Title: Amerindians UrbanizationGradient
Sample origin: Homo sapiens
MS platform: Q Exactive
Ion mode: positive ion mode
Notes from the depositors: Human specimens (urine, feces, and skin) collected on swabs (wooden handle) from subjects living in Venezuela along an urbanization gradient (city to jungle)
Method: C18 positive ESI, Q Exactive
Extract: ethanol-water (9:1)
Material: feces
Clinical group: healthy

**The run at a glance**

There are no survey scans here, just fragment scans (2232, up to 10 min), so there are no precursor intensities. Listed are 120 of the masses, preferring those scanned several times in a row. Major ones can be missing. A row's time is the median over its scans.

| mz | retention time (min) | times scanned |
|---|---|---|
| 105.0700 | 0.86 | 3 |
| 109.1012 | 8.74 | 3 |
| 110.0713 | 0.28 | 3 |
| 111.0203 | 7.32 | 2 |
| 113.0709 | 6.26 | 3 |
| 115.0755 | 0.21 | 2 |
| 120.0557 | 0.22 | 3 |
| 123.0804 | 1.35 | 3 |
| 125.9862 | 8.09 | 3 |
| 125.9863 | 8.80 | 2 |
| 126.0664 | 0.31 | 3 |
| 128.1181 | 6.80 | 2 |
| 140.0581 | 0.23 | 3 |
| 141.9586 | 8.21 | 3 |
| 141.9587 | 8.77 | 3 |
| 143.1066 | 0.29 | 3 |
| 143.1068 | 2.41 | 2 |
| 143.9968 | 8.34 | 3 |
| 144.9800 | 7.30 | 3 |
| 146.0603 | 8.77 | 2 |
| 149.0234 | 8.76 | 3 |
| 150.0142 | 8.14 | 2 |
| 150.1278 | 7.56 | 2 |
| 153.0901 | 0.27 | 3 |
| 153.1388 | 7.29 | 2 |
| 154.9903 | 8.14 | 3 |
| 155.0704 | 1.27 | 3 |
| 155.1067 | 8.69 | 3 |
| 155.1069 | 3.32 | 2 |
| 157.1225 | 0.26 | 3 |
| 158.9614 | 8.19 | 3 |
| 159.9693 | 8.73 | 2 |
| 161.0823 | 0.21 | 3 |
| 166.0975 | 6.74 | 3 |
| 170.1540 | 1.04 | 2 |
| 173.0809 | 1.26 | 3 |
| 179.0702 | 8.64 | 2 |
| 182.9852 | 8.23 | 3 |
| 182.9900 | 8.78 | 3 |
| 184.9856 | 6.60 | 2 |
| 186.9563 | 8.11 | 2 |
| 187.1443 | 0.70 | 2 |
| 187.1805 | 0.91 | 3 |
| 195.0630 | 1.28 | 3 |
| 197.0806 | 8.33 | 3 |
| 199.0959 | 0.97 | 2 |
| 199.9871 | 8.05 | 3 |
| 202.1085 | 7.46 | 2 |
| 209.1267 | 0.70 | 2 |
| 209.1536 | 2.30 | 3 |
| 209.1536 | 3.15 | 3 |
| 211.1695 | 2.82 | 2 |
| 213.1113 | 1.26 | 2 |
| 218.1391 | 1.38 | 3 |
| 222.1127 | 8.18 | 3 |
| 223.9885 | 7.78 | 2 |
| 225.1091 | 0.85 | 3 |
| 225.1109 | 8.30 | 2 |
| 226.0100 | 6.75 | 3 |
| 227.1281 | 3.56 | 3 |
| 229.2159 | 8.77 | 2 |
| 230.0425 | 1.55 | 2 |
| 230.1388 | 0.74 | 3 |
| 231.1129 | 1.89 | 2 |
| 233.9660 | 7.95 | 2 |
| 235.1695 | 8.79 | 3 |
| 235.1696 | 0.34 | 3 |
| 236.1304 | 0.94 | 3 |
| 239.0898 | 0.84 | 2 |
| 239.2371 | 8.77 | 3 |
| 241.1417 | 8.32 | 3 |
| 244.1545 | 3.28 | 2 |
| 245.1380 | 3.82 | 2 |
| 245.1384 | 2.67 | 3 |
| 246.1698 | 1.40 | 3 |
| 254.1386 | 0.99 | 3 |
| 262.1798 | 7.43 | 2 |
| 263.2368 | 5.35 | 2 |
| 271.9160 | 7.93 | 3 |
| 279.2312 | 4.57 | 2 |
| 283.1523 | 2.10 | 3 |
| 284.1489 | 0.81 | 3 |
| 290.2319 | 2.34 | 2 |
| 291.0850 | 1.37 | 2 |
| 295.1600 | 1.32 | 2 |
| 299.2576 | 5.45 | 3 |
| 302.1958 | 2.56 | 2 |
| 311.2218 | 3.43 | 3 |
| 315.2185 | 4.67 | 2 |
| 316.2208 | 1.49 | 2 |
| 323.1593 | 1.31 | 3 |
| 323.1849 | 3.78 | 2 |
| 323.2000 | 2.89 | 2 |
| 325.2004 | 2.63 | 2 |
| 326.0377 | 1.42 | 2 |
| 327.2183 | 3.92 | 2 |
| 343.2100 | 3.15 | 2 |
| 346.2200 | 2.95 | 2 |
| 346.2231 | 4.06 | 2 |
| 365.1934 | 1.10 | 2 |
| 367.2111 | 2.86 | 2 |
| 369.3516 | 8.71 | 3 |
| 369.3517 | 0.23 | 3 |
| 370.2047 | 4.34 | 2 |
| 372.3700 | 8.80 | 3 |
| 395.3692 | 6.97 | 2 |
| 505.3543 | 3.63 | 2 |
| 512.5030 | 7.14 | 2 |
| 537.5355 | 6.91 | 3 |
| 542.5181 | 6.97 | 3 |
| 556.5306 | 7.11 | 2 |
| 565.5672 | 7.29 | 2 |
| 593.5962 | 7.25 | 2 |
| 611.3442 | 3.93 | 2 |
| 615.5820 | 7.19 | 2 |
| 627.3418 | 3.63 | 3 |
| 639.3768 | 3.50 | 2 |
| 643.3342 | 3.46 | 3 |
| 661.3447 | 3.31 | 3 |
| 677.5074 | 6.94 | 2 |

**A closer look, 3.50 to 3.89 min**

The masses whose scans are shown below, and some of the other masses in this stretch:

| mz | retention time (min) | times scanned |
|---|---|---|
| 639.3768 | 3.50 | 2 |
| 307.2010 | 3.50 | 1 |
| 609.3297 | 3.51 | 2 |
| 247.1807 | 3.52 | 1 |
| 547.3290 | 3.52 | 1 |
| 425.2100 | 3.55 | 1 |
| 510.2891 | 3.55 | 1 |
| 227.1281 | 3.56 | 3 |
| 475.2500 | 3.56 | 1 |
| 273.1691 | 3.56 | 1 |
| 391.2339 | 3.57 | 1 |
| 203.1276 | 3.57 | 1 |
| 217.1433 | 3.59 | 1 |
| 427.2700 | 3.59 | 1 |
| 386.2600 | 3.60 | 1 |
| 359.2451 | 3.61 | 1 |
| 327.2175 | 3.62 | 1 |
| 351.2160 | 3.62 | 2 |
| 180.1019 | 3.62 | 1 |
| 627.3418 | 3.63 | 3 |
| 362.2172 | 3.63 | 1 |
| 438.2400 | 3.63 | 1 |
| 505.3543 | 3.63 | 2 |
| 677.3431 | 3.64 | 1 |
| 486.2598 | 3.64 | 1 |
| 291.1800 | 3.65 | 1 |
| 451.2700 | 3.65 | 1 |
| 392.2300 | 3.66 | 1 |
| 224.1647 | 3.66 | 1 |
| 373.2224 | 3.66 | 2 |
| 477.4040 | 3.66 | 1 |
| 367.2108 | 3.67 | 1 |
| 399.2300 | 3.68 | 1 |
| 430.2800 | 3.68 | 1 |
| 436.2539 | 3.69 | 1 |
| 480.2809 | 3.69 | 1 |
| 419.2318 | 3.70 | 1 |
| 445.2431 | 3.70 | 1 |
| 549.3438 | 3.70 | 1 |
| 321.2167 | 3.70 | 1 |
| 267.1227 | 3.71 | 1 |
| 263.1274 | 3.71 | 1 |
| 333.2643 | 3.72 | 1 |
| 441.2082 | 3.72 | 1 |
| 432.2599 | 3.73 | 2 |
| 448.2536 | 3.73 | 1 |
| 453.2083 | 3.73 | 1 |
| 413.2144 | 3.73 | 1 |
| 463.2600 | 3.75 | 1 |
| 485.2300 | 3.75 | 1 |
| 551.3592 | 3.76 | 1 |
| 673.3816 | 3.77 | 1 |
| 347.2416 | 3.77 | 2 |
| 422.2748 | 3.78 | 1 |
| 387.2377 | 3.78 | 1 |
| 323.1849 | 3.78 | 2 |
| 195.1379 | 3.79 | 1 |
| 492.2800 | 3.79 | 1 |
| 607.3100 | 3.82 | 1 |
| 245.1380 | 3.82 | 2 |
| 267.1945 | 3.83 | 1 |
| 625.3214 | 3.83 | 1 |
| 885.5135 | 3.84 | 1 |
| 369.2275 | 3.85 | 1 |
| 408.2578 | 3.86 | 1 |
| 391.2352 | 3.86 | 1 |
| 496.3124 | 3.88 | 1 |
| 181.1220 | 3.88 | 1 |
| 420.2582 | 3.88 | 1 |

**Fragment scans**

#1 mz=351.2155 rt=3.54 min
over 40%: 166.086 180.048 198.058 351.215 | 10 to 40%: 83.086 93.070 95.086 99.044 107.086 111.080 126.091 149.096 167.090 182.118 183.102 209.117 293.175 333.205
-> Best ion formula, uncertain: C20H31O5+.
Peak assignments: 83.086 C6H11+; 93.070 C7H9+; 95.086 C7H11+; 99.044 C5H7O2+; 107.086 C8H11+; 111.080 C7H11O+; 149.096 C10H13O+; 183.102 C10H15O3+; 209.117 C12H17O3+; 293.175 C17H25O4+ (C3H6O lost); 333.205 C20H29O4+ (H2O lost); 351.215 precursor

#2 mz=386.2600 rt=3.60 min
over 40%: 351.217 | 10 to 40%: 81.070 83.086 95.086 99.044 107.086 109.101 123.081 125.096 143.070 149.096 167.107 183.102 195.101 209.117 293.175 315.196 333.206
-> Low-mass fragments fit 109.101 C8H13+, 107.086 C8H11+, 95.086 C7H11+, 83.086 C6H11+, 81.070 C6H9+. Formula: undetermined. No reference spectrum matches.

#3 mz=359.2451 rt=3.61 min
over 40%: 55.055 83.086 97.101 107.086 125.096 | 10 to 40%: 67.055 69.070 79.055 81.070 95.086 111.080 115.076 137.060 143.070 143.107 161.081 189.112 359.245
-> Best ion formula, uncertain: C19H35O6+. This scan alone may not settle the call.
Peak assignments: 55.055 C4H7+; 67.055 C5H7+; 69.070 C5H9+; 79.055 C6H7+; 81.070 C6H9+; 83.086 C6H11+; 95.086 C7H11+; 97.101 C7H13+; 107.086 C8H11+; 111.080 C7H11O+; 115.076 C6H11O2+; 125.096 C8H13O+; 137.060 C8H9O2+; 143.070 C7H11O3+; 143.107 C8H15O2+; 161.081 C7H13O4+; 189.112 C9H17O4+; 359.245 precursor

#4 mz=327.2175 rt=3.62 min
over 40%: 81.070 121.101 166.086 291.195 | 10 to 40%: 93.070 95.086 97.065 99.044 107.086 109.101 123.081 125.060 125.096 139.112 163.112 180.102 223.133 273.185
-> Best ion formula, uncertain: C18H31O5+.
Peak assignments: 81.070 C6H9+; 93.070 C7H9+; 95.086 C7H11+; 97.065 C6H9O+; 99.044 C5H7O2+; 107.086 C8H11+; 109.101 C8H13+; 123.081 C8H11O+; 125.060 C7H9O2+; 125.096 C8H13O+; 139.112 C9H15O+; 163.112 C11H15O+; 223.133 C13H19O3+; 273.185 C18H25O2+ (3 H2O lost); 291.195 C18H27O3+ (2 H2O lost)

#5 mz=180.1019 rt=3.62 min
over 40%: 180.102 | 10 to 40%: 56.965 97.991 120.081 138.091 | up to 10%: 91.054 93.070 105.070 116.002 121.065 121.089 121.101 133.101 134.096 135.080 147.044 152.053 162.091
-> Ion formula C10H14NO2+; adduct and structure open. May be an in-source fragment.

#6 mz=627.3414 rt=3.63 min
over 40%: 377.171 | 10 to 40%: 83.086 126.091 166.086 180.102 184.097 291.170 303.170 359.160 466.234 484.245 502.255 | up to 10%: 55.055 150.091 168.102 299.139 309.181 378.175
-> Ion C33H47N4O8+, likely [M+H]+ of C33H46N4O8; structure open. Likely class: Tetrapyrroles and derivatives.
Peak assignments: 55.055 C4H7+; 83.086 C6H11+; 126.091 C7H12NO+; 150.091 C9H12NO+; 166.086 C9H12NO2+; 168.102 C9H14NO2+; 180.102 C10H14NO2+; 184.097 C9H14NO3+; 291.170 C16H23N2O3+; 299.139 C17H19N2O3+; 303.170 C17H23N2O3+; 309.181 C16H25N2O4+; 359.160 C19H23N2O5+; 377.171 C19H25N2O6+; 466.234 C26H32N3O5+; 484.245 C26H34N3O6+; 502.255 C26H36N3O7+

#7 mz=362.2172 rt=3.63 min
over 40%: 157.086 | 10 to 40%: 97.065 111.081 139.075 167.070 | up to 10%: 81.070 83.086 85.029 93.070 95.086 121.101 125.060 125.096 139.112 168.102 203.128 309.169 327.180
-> Ion C17H32NO7+, likely [M+NH4]+ of C17H28O7; structure open.
Peak assignments: 81.070 C6H9+; 83.086 C6H11+; 93.070 C7H9+; 95.086 C7H11+; 97.065 C6H9O+; 111.081 C7H11O+; 125.060 C7H9O2+; 125.096 C8H13O+; 139.075 C8H11O2+; 139.112 C9H15O+; 157.086 C8H13O3+; 167.070 C9H11O3+; 168.102 C9H14NO2+; 203.128 C10H19O4+; 309.169 C17H25O5+ (2 H2O + NH3 lost); 327.180 C17H27O6+ (H2O + NH3 lost)
Candidates for C17H28O7 [M+NH4]+, with the chance of each: Monic acid A, CC(=CC(=O)O)CC1OCC(CC2OC2C(C)C(C)O)C(O)C1O 0.28; something else 0.72

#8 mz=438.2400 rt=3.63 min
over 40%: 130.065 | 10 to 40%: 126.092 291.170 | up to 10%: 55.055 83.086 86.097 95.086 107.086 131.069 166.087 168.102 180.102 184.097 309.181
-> Ion C25H32N3O4+, likely [M+H]+ of C25H31N3O4; structure open.
Peak assignments: 83.086 C6H11+; 126.092 C7H12NO+; 130.065 C9H8N+; 166.087 C9H12NO2+; 184.097 C9H14NO3+; 291.170 C16H23N2O3+; 309.181 C16H25N2O4+

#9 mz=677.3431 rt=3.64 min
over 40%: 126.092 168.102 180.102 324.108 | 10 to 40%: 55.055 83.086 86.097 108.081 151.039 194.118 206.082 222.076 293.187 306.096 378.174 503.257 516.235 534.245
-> Low-mass fragments fit 108.081 C7H10N+, 86.097 C5H12N+, 83.086 C6H11+, 55.055 C4H7+. Formula: undetermined. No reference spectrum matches.

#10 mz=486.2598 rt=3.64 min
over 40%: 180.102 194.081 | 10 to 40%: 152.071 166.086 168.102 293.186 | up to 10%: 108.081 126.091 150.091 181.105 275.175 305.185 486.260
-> Ion C26H36N3O6+, likely [M+H]+ of C26H35N3O6; structure open.
Peak assignments: 152.071 C8H10NO2+; 166.086 C9H12NO2+; 168.102 C9H14NO2+; 180.102 C10H14NO2+; 194.081 C10H12NO3+; 293.186 C16H25N2O3+; 305.185 C17H25N2O3+; 486.260 precursor
Candidates for C26H35N3O6 [M+H]+, with the chance of each: CCC1C(=O)NC(Cc2[nH]c(Cc3[nH]c(C=O)c(C)c3CCC(=O)O)c(CCC(=O)O)c2C)C1C (in silico) 0.12; something else 0.88

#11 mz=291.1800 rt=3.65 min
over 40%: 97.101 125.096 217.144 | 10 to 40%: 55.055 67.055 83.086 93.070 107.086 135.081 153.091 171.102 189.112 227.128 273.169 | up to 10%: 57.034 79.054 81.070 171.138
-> Level 3: related to MG 9:1;O2, with +C2H4 (+28.0313 Da). (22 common, 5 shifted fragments) Ion C14H27O6+, neutral C14H26O6. Treat the relationship as a lead only.
Peak assignments: 55.055 C4H7+; 57.034 C3H5O+; 67.055 C5H7+; 79.054 C6H7+; 81.070 C6H9+; 83.086 C6H11+; 93.070 C7H9+; 97.101 C7H13+; 107.086 C8H11+; 125.096 C8H13O+; 135.081 C9H11O+; 153.091 C9H13O2+; 171.102 C9H15O3+; 171.138 C10H19O2+; 189.112 C9H17O4+; 217.144 C11H21O4+ (C3H6O2 lost); 227.128 C12H19O4+; 273.169 C14H25O5+ (H2O lost)

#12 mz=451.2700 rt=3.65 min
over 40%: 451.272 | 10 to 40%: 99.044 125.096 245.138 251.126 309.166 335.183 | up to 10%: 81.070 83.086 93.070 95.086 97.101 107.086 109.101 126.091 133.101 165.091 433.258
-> Best ion formula, uncertain: C25H39O7+. This scan alone may not settle the call.
Peak assignments: 81.070 C6H9+; 83.086 C6H11+; 93.070 C7H9+; 95.086 C7H11+; 97.101 C7H13+; 99.044 C5H7O2+; 107.086 C8H11+; 109.101 C8H13+; 125.096 C8H13O+; 133.101 C10H13+; 165.091 C10H13O2+; 245.138 C12H21O5+; 433.258 C25H37O6+ (H2O lost); 451.272 precursor

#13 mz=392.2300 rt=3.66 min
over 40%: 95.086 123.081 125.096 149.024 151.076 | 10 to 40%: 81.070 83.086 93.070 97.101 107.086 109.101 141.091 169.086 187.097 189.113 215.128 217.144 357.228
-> Low-mass fragments fit 109.101 C8H13+, 107.086 C8H11+, 97.101 C7H13+, 95.086 C7H11+, 93.070 C7H9+, 83.086 C6H11+, 81.070 C6H9+. Formula: undetermined. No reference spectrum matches.

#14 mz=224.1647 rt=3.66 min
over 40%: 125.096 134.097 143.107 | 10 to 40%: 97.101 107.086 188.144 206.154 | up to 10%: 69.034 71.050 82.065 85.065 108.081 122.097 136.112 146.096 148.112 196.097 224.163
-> Ion formula C13H22NO2+; adduct and structure open.
Peak assignments: 71.050 C4H7O+; 85.065 C5H9O+; 97.101 C7H13+; 107.086 C8H11+; 108.081 C7H10N+; 122.097 C8H12N+; 125.096 C8H13O+ (C5H9NO lost); 134.097 C9H12N+ (C4H10O2 lost); 143.107 C8H15O2+ (C5H7N lost); 146.096 C10H12N+; 188.144 C13H18N+ (2 H2O lost); 206.154 C13H20NO+ (H2O lost); 224.163 precursor

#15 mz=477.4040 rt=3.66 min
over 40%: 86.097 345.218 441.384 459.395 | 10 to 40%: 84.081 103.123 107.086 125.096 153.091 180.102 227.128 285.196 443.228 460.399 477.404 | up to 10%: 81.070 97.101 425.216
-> Ion C29H53N2O3+, likely [M+H]+ of C29H52N2O3; structure open. Likely class: Steroids and steroid derivatives.
Peak assignments: 81.070 C6H9+; 84.081 C5H10N+; 86.097 C5H12N+; 97.101 C7H13+; 103.123 C5H15N2+; 107.086 C8H11+; 125.096 C8H13O+; 153.091 C9H13O2+; 180.102 C10H14NO2+; 441.384 C29H49N2O+ (2 H2O lost); 459.395 C29H51N2O2+ (H2O lost); 477.404 precursor
Candidates for C29H52N2O3 [M+H]+, with the chance of each: CC(CCC(=O)NCCCCCN)C1CCC2C3CC(O)C4CC(O)CCC4(C)C3CCC12C (in silico) 0.14; CC(CCC(=O)NCCCCCN)C1CCC2C3CCC4CC(O)CCC4(C)C3CC(O)C12C (in silico) 0.05; CC(CCC(=O)NCCCCCN)C1CCC2C3C(O)CC4CCCCC4(C)C3CC(O)C12C (in silico) 0.03; something else 0.78

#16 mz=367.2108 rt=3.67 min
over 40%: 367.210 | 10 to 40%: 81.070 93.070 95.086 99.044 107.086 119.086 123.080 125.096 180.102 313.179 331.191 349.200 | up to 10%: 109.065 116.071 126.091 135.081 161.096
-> Ion C20H31O6+, likely [M+H]+ of C20H30O6; structure open. This scan alone may not settle the call.
Peak assignments: 81.070 C6H9+; 93.070 C7H9+; 95.086 C7H11+; 99.044 C5H7O2+; 107.086 C8H11+; 109.065 C7H9O+; 119.086 C9H11+; 123.080 C8H11O+; 125.096 C8H13O+; 135.081 C9H11O+; 161.096 C11H13O+; 313.179 C20H25O3+ (3 H2O lost); 331.191 C20H27O4+ (2 H2O lost); 349.200 C20H29O5+ (H2O lost); 367.210 precursor

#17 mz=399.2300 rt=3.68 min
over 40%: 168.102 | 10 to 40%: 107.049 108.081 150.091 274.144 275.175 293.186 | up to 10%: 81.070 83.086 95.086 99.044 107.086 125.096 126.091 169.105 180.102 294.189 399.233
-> Ion C23H31N2O4+, likely [M+H]+ of C23H30N2O4; structure open.
Peak assignments: 107.049 C7H7O+; 108.081 C7H10N+; 126.091 C7H12NO+; 150.091 C9H12NO+; 168.102 C9H14NO2+; 274.144 C16H20NO3+; 275.175 C16H23N2O2+; 293.186 C16H25N2O3+; 399.233 precursor

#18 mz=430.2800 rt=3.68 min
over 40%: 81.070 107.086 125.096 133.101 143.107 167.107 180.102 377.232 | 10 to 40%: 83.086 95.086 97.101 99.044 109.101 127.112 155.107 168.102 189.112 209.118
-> Ion formula C22H40NO7+; adduct and structure open.
Peak assignments: 81.070 C6H9+; 83.086 C6H11+; 95.086 C7H11+; 97.101 C7H13+; 99.044 C5H7O2+; 107.086 C8H11+; 109.101 C8H13+; 125.096 C8H13O+; 127.112 C8H15O+; 133.101 C10H13+; 143.107 C8H15O2+; 155.107 C9H15O2+; 167.107 C10H15O2+; 168.102 C9H14NO2+; 180.102 C10H14NO2+; 189.112 C9H17O4+; 209.118 C12H17O3+; 377.232 C22H33O5+ (2 H2O + NH3 lost)

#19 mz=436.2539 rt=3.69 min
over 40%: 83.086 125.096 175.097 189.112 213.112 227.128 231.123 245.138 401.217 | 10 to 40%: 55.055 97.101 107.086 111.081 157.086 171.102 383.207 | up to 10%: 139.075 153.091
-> Best ion formula, uncertain: C20H38NO9+.
Peak assignments: 55.055 C4H7+; 83.086 C6H11+; 97.101 C7H13+; 107.086 C8H11+; 111.081 C7H11O+; 125.096 C8H13O+; 139.075 C8H11O2+; 153.091 C9H13O2+; 157.086 C8H13O3+; 171.102 C9H15O3+; 175.097 C8H15O4+; 189.112 C9H17O4+; 213.112 C11H17O4+; 227.128 C12H19O4+; 231.123 C11H19O5+; 245.138 C12H21O5+; 383.207 C20H31O7+ (2 H2O + NH3 lost); 401.217 C20H33O8+ (H2O + NH3 lost)

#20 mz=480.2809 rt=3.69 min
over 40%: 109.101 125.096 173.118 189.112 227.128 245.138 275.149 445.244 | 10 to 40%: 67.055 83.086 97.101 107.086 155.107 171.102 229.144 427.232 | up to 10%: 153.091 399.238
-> Best ion formula, uncertain: C22H42NO10+.
Peak assignments: 67.055 C5H7+; 83.086 C6H11+; 97.101 C7H13+; 107.086 C8H11+; 109.101 C8H13+; 125.096 C8H13O+; 153.091 C9H13O2+; 155.107 C9H15O2+; 171.102 C9H15O3+; 173.118 C9H17O3+; 189.112 C9H17O4+; 227.128 C12H19O4+; 229.144 C12H21O4+; 245.138 C12H21O5+; 275.149 C13H23O6+; 399.238 C21H35O7+; 427.232 C22H35O8+ (2 H2O + NH3 lost); 445.244 C22H37O9+ (H2O + NH3 lost)

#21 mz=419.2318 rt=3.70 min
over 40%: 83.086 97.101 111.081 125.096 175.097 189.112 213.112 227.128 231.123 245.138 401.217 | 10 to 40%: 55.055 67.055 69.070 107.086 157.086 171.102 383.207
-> Low-mass fragments fit 107.086 C8H11+, 97.101 C7H13+, 83.086 C6H11+, 69.070 C5H9+, 67.055 C5H7+, 55.055 C4H7+. Tentative formulas, best first: C18H35N4O5S+, score 0.11. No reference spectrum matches.

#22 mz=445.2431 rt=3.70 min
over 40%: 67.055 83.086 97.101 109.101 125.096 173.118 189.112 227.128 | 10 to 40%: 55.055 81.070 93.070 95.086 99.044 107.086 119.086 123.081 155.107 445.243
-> Ion C22H37O9+, likely [M+H]+ of C22H36O9; structure open.
Peak assignments: 55.055 C4H7+; 67.055 C5H7+; 81.070 C6H9+; 83.086 C6H11+; 93.070 C7H9+; 95.086 C7H11+; 97.101 C7H13+; 99.044 C5H7O2+; 107.086 C8H11+; 109.101 C8H13+; 119.086 C9H11+; 123.081 C8H11O+; 125.096 C8H13O+; 155.107 C9H15O2+; 173.118 C9H17O3+; 189.112 C9H17O4+; 227.128 C12H19O4+; 445.243 precursor

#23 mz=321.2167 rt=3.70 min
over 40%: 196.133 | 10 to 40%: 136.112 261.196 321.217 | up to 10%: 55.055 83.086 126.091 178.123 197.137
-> Best ion formula, uncertain: C18H29N2O3+.
Peak assignments: 83.086 C6H11+; 126.091 C7H12NO+; 136.112 C9H14N+; 178.123 C11H16NO+; 196.133 C11H18NO2+; 261.196 C16H25N2O+ (C2H4O2 lost); 321.217 precursor

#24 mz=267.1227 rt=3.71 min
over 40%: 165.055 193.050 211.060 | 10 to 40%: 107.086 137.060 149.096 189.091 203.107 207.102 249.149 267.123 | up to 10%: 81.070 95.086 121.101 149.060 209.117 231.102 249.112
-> Ion formula C14H19O5+; adduct and structure open.
Peak assignments: 81.070 C6H9+; 95.086 C7H11+; 107.086 C8H11+; 137.060 C8H9O2+; 149.060 C9H9O2+; 149.096 C10H13O+; 165.055 C9H9O3+; 189.091 C12H13O2+ (C2H6O3 lost); 193.050 C10H9O4+ (C4H10O lost); 203.107 C13H15O2+ (CH2O2 + H2O lost); 207.102 C12H15O3+ (C2H4O2 lost); 209.117 C12H17O3+ (C2H2O2 lost); 211.060 C10H11O5+ (C4H8 lost); 231.102 C14H15O3+ (2 H2O lost); 249.112 C14H17O4+ (H2O lost); 267.123 precursor

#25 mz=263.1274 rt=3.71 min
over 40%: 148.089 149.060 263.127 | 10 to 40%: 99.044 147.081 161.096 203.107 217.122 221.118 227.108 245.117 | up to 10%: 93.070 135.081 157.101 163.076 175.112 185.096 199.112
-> Ion formula C15H19O4+; adduct and structure open.
Peak assignments: 93.070 C7H9+; 99.044 C5H7O2+; 135.081 C9H11O+; 147.081 C10H11O+; 148.089 C10H12O+•; 149.060 C9H9O2+; 157.101 C12H13+; 161.096 C11H13O+; 163.076 C10H11O2+; 175.112 C12H15O+ (C3H4O3 lost); 185.096 C13H13O+ (C2H6O3 lost); 199.112 C14H15O+ (CH2O2 + H2O lost); 203.107 C13H15O2+ (C2H4O2 lost); 217.122 C14H17O2+ (CH2O2 lost); 221.118 C13H17O3+ (C2H2O lost); 227.108 C15H15O2+ (2 H2O lost); 245.117 C15H17O3+ (H2O lost); 263.127 precursor

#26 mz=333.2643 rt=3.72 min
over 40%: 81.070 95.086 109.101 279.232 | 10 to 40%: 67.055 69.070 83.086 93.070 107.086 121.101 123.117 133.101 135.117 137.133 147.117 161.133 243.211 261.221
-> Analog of 13,14-dihydro Prostaglandin F1-alpha (CCCCCC(O)CCC1C(O)CC(O)C1CCCCCCC(=O)O); mass difference -26.0157, -C2H2. (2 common, 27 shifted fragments) Formula C18H36O5, [M+H]+. Most simply C2H2 fewer, position undetermined. The link is tentative.
Peak assignments: 67.055 C5H7+; 69.070 C5H9+; 81.070 C6H9+; 83.086 C6H11+; 93.070 C7H9+; 95.086 C7H11+; 107.086 C8H11+; 109.101 C8H13+; 123.117 C9H15+; 133.101 C10H13+; 135.117 C10H15+; 137.133 C10H17+; 147.117 C11H15+; 161.133 C12H17+; 243.211 C18H27+; 261.221 C18H29O+; 279.232 C18H31O2+ (3 H2O lost)

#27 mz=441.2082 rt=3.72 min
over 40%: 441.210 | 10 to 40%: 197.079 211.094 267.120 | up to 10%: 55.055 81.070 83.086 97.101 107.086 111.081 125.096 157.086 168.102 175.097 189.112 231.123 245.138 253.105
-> Best ion formula, uncertain: C20H34NaO9+.
Peak assignments: 55.055 C4H7+; 81.070 C6H9+; 83.086 C6H11+; 97.101 C7H13+; 107.086 C8H11+; 111.081 C7H11O+; 125.096 C8H13O+; 157.086 C8H13O3+; 175.097 C8H15O4+; 189.112 C9H17O4+; 197.079 C8H14NaO4+; 211.094 C9H16NaO4+; 231.123 C11H19O5+; 245.138 C12H21O5+; 253.105 C11H18NaO5+; 267.120 C12H20NaO5+; 441.210 precursor

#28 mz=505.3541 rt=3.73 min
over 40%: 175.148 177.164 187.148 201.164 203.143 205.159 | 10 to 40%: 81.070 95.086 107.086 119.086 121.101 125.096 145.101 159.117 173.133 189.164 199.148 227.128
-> Ion C30H49O6+, likely [M+H]+ of C30H48O6; structure open. Likely class: Prenol lipids.
Peak assignments: 81.070 C6H9+; 95.086 C7H11+; 107.086 C8H11+; 119.086 C9H11+; 125.096 C8H13O+; 145.101 C11H13+; 159.117 C12H15+; 173.133 C13H17+; 175.148 C13H19+; 177.164 C13H21+; 187.148 C14H19+; 189.164 C14H21+; 199.148 C15H19+; 201.164 C15H21+; 203.143 C14H19O+; 205.159 C14H21O+; 227.128 C12H19O4+
Candidates for C30H48O6 [M+H]+, with the chance of each: Myrianthic acid, CC1CCC2(C(=O)O)CCC3(C)C(=CCC4C5(C)CC(O)C(O)C(C)(CO)C5CCC43C)C2C1(C)O 0.15; Arjungenin, CC1(C)CCC2(C(=O)O)CCC3(C)C(=CCC4C5(C)CC(O)C(O)C(C)(CO)C5CCC43C)C2C1O 0.10; 1,2,3,19-Tetrahydroxyurs-12-en-28-oic acid, CC1CCC2(C(=O)O)CCC3(C)C(=CCC4C5(C)C(O)C(O)C(O)C(C)(C)C5CCC43C)C2C1(C)O 0.04; something else 0.71

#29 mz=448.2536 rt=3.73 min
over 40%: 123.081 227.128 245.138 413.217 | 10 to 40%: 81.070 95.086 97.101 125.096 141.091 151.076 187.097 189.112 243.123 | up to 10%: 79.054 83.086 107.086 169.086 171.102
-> Best ion formula, uncertain: C21H38NO9+.
Peak assignments: 79.054 C6H7+; 81.070 C6H9+; 83.086 C6H11+; 95.086 C7H11+; 97.101 C7H13+; 107.086 C8H11+; 123.081 C8H11O+; 125.096 C8H13O+; 141.091 C8H13O2+; 151.076 C9H11O2+; 169.086 C9H13O3+; 171.102 C9H15O3+; 187.097 C9H15O4+; 189.112 C9H17O4+; 227.128 C12H19O4+; 243.123 C12H19O5+; 245.138 C12H21O5+; 413.217 C21H33O8+ (H2O + NH3 lost)

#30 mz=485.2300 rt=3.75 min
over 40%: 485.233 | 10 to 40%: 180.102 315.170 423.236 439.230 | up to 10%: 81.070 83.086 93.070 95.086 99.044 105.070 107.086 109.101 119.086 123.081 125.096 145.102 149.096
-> Low-mass fragments fit 145.102 C11H13+, 119.086 C9H11+, 109.101 C8H13+, 107.086 C8H11+, 105.070 C8H9+, 95.086 C7H11+, 93.070 C7H9+, 83.086 C6H11+, 81.070 C6H9+. Formula: undetermined. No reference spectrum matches.

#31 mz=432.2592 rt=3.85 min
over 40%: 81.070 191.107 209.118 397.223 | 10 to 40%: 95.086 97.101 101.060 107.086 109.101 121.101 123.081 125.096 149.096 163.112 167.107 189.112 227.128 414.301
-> Ion C21H38NO8+, likely [M+NH4]+ of C21H34O8; structure open.
Peak assignments: 81.070 C6H9+; 95.086 C7H11+; 97.101 C7H13+; 101.060 C5H9O2+; 107.086 C8H11+; 109.101 C8H13+; 123.081 C8H11O+; 125.096 C8H13O+; 149.096 C10H13O+; 163.112 C11H15O+; 167.107 C10H15O2+; 189.112 C9H17O4+; 191.107 C12H15O2+; 209.118 C12H17O3+; 227.128 C12H19O4+; 397.223 C21H33O7+ (H2O + NH3 lost)

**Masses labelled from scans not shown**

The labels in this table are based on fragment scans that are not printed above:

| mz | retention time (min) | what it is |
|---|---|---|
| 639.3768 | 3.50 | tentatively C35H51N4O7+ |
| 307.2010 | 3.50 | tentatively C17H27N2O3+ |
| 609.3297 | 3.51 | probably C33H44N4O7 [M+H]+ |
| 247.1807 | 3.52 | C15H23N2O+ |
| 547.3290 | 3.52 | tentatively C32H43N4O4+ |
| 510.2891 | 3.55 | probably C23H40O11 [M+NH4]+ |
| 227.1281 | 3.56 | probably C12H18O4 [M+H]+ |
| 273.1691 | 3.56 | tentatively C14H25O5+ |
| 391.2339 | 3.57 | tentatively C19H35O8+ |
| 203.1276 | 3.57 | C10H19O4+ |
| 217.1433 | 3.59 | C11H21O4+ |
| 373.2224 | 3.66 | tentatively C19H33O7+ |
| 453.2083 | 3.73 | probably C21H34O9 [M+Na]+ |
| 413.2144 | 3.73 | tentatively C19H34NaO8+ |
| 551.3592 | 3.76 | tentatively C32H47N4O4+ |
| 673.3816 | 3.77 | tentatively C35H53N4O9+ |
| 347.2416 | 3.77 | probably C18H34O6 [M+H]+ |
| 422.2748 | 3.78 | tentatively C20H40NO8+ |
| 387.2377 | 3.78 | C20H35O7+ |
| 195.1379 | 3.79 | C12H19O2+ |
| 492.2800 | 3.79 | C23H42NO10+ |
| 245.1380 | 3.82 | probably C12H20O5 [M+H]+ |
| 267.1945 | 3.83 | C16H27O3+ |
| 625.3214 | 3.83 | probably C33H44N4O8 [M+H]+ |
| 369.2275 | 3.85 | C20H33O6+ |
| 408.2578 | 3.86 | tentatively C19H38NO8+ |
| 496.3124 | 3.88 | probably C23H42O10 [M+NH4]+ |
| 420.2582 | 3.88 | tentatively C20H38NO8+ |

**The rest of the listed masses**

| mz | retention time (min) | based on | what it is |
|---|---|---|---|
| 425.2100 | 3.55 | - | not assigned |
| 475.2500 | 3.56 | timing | probably [M+H-H2O]+ of the molecule that gives 510.2891 (C23H40O11) |
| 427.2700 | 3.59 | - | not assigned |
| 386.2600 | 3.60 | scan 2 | not assigned |
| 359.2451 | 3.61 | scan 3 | tentatively C19H35O6+ |
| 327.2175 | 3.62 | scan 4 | tentatively C18H31O5+ |
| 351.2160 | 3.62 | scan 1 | tentatively C20H31O5+ |
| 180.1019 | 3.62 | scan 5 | probably C10H14NO2+ |
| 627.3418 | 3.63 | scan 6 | probably C33H46N4O8 [M+H]+ |
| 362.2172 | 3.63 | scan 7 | probably C17H28O7 [M+NH4]+ |
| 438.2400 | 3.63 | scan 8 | probably C25H31N3O4 [M+H]+ |
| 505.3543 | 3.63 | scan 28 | probably C30H48O6 [M+H]+ |
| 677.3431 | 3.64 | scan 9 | not assigned |
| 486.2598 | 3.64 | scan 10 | probably C26H35N3O6 [M+H]+ |
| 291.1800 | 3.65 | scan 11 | C14H27O6+ |
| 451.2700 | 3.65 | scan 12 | tentatively C25H39O7+ |
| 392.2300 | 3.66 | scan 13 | not assigned |
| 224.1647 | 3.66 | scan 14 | C13H22NO2+ |
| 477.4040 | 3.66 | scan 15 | probably C29H52N2O3 [M+H]+ |
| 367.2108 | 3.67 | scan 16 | probably C20H30O6 [M+H]+ |
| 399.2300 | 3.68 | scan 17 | probably C23H30N2O4 [M+H]+ |
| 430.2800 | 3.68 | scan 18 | C22H40NO7+ |
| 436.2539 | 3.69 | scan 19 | tentatively C20H38NO9+ |
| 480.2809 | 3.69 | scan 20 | tentatively C22H42NO10+ |
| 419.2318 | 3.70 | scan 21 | not assigned |
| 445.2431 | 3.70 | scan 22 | probably C22H36O9 [M+H]+ |
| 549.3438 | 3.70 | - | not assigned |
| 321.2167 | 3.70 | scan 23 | tentatively C18H29N2O3+ |
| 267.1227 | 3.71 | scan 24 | C14H19O5+ |
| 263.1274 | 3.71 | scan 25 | C15H19O4+ |
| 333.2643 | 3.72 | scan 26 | probably C18H36O5 [M+H]+ |
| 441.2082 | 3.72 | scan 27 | tentatively C20H34NaO9+ |
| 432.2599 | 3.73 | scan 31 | probably C21H34O8 [M+NH4]+ |
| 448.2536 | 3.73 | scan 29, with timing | probably [M+NH4]+ of the molecule that gives 453.2083 (C21H34O9) |
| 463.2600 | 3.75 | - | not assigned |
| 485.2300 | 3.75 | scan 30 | not assigned |
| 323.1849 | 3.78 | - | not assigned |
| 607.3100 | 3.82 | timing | probably [M+H-H2O]+ of the molecule that gives 625.3214 (C33H44N4O8) |
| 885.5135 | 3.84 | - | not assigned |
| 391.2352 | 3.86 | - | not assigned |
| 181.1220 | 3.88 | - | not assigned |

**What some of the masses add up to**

- At 3.55 min, 2 masses probably come from one molecule, C23H40O11: 510.2891 [M+NH4]+ and 475.2500 [M+H-H2O]+.
- At 3.73 min, 2 masses probably come from one molecule, C21H34O9: 453.2083 [M+Na]+ and 448.2536 [M+NH4]+.
- At 3.83 min, 2 masses probably come from one molecule, C33H44N4O8: 625.3214 [M+H]+ and 607.3100 [M+H-H2O]+.